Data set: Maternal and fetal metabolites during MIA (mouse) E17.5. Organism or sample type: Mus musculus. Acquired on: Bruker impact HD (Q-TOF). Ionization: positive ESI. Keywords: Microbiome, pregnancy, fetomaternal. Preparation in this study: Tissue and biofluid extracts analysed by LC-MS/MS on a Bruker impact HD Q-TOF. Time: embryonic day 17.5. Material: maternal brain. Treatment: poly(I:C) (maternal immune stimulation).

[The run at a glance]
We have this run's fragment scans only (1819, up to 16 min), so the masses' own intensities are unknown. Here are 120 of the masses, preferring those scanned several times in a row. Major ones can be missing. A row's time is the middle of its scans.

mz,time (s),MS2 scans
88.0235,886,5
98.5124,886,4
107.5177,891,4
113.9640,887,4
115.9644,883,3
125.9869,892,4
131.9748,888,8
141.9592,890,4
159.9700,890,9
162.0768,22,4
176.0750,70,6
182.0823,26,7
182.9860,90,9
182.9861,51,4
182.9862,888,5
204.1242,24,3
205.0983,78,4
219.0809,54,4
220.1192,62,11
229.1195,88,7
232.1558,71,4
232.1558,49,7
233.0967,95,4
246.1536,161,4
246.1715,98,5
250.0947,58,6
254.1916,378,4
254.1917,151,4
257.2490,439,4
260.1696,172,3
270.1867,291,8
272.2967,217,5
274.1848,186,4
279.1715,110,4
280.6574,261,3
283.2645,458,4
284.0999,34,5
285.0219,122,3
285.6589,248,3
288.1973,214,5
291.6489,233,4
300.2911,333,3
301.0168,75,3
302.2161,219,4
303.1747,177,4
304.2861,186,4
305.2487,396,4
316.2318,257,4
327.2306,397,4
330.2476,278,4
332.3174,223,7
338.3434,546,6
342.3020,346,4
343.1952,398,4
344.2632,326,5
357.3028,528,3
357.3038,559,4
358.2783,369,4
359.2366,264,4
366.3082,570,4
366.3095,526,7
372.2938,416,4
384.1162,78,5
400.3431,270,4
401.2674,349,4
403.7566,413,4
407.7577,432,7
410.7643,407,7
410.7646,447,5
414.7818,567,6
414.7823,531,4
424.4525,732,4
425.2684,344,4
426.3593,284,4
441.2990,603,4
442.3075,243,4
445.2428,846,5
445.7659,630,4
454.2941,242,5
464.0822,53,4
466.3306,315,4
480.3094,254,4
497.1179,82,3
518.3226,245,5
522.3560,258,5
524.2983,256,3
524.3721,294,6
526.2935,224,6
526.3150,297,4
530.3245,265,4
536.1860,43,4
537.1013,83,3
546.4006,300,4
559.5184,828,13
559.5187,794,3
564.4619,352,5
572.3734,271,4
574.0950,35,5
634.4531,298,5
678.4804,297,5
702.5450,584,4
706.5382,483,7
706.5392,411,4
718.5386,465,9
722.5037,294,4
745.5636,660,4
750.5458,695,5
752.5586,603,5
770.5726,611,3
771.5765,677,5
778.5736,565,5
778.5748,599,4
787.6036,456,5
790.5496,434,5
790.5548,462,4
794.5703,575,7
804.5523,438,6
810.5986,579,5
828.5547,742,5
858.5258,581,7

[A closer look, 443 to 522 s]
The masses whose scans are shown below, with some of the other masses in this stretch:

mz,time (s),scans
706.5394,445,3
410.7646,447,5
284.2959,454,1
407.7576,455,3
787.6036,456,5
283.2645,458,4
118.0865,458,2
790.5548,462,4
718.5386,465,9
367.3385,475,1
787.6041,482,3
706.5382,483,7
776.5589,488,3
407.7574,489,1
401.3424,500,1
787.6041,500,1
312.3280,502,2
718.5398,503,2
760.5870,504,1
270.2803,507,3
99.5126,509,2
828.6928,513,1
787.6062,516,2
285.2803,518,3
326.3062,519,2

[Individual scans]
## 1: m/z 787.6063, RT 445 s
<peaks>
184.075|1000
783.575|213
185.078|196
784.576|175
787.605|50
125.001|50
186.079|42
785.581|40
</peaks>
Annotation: Composition C44H85NO8P+; not identified further. Estimated probability 0.96. Likely class: Glycerophospholipids. The selected precursor is its M+1 isotope peak.

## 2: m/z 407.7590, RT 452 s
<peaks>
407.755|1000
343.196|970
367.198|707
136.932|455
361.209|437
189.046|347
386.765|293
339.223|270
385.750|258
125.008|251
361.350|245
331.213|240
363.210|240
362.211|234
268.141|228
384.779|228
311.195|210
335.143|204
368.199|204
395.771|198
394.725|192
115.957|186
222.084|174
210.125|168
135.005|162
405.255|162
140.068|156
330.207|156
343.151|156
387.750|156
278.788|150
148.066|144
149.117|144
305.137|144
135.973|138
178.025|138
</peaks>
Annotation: Mass differences fit HF to 387.750. Low-mass fragments fit 149.117 C7H17O3+.

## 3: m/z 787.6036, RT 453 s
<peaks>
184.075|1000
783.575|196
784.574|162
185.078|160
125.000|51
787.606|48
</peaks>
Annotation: Composition C44H85NO8P+; not identified further. The selected precursor is its M+1 isotope peak. Estimated probability 0.93.

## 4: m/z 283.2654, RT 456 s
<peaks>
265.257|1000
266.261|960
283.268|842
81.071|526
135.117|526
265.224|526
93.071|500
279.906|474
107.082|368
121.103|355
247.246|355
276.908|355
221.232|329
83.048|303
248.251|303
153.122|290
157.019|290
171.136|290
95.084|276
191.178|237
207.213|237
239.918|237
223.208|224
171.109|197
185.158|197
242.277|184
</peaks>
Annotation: Unassigned.

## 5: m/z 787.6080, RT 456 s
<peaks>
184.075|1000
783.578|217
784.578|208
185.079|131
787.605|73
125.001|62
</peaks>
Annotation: Ion formula probably C44H85NO8P+. The selected precursor is its M+1 isotope peak. Estimated probability 0.86.

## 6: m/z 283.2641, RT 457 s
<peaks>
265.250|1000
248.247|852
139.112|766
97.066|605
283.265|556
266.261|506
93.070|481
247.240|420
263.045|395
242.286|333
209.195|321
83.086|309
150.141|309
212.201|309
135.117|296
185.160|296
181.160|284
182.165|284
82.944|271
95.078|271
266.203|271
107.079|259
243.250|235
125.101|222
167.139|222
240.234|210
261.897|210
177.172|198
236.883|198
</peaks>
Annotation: Composition C18H35O2+; not identified further. A better scan would help confirm this.

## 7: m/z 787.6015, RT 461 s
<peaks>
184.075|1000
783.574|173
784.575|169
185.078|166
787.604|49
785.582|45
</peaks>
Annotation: Ion formula probably C44H85NO8P+. The selected precursor is its M+1 isotope peak. Estimated probability 0.84.

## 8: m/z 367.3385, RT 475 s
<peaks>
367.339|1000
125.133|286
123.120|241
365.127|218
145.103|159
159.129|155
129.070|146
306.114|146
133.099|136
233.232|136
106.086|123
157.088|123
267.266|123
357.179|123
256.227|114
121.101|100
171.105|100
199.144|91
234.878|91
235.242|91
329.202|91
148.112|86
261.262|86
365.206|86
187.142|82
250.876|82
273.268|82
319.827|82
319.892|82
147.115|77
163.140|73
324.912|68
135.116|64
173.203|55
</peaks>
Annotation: Low-mass fragments fit 148.112 C10H14N+, 129.070 C10H9+, 125.133 C9H17+, 121.101 C9H13+, 106.086 C4H12NO2+.

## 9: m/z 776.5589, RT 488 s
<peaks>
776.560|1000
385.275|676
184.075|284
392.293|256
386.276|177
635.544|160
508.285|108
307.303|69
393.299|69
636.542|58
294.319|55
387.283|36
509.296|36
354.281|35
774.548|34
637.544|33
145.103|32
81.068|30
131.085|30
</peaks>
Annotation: Composition C45H79NO7P+; not identified further. Estimated probability 1.00.
Assigned peaks:
131.085 = C10H11+
354.281 = C24H36NO+
385.275 = C25H37O3+
508.285 = C27H43NO6P+
635.544 = C43H71O3+ (C2H8NO4P lost)
776.560 = precursor

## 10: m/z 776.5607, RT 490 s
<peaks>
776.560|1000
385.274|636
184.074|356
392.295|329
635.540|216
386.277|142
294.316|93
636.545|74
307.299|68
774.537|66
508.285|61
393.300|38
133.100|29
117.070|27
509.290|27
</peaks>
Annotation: Composition C45H79NO7P+; not identified further. Estimated probability 1.00. Likely class: Glycerophospholipids.
Assigned peaks:
117.070 = C9H9+
133.100 = C10H13+
184.074 = C5H15NO4P+
294.316 = C20H40N+
307.299 = C21H39O+
508.285 = C27H43NO6P+
635.540 = C43H71O3+ (C2H8NO4P lost)
776.560 = precursor

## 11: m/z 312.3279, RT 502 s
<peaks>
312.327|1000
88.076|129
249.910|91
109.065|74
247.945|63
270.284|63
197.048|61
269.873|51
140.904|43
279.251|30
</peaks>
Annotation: Ion formula probably C20H42NO+. A better scan would help confirm this.

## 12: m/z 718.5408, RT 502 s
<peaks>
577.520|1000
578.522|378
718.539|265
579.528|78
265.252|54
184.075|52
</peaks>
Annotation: Composition C39H77NO8P+; not identified further. Estimated probability 1.00.
Assigned peaks:
184.075 = C12H10NO+
265.252 = C18H33O+
577.520 = C37H69O4+ (C2H8NO4P lost)
718.539 = precursor

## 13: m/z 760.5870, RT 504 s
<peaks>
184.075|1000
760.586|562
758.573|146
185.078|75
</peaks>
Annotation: Lipid: PC 34:1 (C42H82NO8P, [M+H]+).
Assigned peaks:
184.075 = C12H10NO+
760.586 = precursor

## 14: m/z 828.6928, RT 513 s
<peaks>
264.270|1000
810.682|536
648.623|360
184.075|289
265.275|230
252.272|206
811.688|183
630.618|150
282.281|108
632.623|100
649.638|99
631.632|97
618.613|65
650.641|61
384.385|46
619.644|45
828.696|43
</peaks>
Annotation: Ion C48H94NO9+, likely [M+H]+ of C48H93NO9; structure open. Estimated probability 0.96.
Structure candidates for C48H93NO9 [M+H]+, most likely first:
0.21 CCCCCCCCCCCCCC=CC(O)C(COC1OC(CO)C(O)C(O)C1O)NC(=O)OCCCCCCCCCCCCCCCCCCCCCCC
0.79 none of these
Assigned peaks:
184.075 = C12H10NO+
264.270 = C18H34N+
384.385 = C24H50NO2+
630.618 = C42H80NO2+ (C6H14O7 lost)
632.623 = C46H80+•
648.623 = C46H80O+•
650.641 = C42H84NO3+ (C6H10O6 lost)
810.682 = C48H92NO8+ (H2O lost)
828.696 = precursor

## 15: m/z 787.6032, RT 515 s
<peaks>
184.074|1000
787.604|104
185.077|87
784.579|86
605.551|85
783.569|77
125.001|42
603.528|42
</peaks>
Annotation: Ion formula probably C44H85NO8P+. Estimated probability 0.90. Likely class: Glycerophospholipids. The selected precursor is its M+1 isotope peak.

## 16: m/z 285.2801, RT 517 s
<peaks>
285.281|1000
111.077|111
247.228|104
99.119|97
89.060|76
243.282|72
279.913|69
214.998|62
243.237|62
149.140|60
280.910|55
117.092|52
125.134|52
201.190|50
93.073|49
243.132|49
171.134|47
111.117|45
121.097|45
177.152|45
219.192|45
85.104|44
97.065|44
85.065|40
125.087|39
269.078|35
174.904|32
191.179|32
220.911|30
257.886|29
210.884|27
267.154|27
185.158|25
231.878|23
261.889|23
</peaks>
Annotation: Ion formula probably C18H37O2+.

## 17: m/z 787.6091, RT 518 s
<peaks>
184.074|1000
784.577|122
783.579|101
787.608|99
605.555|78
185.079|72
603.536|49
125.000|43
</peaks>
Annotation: Ion formula probably C44H85NO8P+. The selected precursor is its M+1 isotope peak. Estimated probability 0.72.

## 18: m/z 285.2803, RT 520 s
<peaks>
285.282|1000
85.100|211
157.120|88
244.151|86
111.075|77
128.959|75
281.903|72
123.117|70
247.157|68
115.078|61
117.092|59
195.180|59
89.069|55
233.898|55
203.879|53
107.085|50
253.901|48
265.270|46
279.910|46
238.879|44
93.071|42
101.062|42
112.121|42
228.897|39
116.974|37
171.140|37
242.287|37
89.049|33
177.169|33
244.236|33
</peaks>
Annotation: Low-mass fragments fit 117.092 C6H13O2+, 85.100 C6H13+.

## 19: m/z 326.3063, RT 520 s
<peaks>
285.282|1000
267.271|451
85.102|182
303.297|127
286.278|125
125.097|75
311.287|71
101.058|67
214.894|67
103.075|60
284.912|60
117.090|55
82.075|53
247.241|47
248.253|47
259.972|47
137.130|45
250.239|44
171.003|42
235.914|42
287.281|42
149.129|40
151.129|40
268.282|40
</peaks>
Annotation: Composition C20H40NO2+; not identified further. A better scan would help confirm this. Much of the strong signal is not assigned to this ion.

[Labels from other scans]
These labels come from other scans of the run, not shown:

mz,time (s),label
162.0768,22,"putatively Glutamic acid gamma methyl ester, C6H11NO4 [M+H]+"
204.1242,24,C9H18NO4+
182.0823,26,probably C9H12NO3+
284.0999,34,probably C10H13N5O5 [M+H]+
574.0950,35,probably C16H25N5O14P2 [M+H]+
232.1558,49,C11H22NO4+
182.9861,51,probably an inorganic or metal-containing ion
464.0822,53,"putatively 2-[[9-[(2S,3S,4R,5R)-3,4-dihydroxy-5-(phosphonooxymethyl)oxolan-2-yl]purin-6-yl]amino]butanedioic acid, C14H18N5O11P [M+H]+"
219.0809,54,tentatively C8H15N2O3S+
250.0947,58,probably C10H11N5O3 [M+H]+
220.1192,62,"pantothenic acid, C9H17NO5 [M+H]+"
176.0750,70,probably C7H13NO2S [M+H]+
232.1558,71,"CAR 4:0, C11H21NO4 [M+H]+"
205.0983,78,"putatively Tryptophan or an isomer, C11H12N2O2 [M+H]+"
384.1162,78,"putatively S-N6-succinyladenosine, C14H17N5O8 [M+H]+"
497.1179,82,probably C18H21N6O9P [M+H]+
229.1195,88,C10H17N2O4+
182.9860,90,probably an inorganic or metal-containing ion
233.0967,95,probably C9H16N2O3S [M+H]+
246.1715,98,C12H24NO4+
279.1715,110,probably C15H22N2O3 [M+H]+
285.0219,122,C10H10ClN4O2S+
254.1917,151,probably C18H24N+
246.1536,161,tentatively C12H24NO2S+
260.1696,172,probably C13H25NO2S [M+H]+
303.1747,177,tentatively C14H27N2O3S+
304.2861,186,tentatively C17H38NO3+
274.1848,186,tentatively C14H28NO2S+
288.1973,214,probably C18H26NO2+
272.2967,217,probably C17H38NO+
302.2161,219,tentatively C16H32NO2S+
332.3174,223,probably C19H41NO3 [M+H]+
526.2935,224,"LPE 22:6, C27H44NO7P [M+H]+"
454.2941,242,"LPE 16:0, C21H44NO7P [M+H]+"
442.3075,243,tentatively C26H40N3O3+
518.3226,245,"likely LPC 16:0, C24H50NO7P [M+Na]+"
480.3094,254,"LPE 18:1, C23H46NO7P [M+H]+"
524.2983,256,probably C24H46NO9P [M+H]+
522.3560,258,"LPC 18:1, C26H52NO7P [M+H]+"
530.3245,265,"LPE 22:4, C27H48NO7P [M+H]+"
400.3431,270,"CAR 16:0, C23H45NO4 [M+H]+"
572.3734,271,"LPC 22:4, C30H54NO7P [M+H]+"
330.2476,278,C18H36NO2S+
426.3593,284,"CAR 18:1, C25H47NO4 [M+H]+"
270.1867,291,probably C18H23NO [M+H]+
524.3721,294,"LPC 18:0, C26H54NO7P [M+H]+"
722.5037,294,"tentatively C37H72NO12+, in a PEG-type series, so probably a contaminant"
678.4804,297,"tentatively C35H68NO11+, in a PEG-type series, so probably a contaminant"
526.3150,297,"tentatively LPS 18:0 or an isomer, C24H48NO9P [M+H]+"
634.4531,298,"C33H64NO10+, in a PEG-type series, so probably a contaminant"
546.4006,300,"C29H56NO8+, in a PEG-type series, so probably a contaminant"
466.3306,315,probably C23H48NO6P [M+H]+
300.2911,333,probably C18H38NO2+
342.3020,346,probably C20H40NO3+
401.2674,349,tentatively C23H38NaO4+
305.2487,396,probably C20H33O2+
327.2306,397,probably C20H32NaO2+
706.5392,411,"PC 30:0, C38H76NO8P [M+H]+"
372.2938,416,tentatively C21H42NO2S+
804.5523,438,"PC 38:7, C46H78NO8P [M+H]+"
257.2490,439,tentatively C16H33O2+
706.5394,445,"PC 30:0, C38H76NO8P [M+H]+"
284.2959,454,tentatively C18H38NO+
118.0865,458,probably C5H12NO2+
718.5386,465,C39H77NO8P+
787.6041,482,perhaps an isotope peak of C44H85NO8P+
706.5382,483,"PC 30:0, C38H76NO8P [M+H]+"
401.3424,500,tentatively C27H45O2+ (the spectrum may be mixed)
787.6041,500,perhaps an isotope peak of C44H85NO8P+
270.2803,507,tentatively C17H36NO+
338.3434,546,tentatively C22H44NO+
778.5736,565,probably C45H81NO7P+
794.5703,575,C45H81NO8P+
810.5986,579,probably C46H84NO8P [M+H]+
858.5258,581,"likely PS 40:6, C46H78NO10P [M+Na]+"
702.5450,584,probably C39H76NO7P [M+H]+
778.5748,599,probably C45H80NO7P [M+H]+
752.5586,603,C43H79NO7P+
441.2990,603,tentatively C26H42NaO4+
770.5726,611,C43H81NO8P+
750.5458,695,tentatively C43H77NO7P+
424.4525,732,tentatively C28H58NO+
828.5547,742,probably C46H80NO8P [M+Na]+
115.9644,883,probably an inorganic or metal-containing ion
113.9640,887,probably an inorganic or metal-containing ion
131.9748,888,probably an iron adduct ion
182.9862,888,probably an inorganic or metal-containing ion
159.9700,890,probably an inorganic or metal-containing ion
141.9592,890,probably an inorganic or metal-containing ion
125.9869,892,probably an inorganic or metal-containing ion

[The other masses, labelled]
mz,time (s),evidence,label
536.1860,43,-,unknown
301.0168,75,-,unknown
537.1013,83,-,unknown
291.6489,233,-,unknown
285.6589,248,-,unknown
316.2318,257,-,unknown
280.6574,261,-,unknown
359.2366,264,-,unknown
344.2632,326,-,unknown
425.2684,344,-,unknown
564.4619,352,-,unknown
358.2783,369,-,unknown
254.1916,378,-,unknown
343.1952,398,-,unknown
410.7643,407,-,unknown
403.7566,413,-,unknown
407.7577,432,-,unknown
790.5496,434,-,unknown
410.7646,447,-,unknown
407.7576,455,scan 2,unknown
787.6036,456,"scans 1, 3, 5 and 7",perhaps an isotope peak of C44H85NO8P+
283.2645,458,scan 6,probably C18H35O2+
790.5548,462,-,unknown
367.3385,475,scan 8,unknown
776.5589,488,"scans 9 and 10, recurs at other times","C45H79NO7P+ (perhaps background, or a peak's tail)"
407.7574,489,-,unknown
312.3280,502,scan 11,tentatively C20H42NO+
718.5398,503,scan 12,C39H77NO8P+
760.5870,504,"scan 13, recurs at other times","PC 34:1, C42H82NO8P [M+H]+ (perhaps background, or a peak's tail)"
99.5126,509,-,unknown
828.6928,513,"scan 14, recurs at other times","probably C48H93NO9 [M+H]+ (perhaps background, or a peak's tail)"
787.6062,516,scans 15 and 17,perhaps an isotope peak of C44H85NO8P+
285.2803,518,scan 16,tentatively C18H37O2+
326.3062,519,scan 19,probably C20H40NO2+ (the spectrum may be mixed)
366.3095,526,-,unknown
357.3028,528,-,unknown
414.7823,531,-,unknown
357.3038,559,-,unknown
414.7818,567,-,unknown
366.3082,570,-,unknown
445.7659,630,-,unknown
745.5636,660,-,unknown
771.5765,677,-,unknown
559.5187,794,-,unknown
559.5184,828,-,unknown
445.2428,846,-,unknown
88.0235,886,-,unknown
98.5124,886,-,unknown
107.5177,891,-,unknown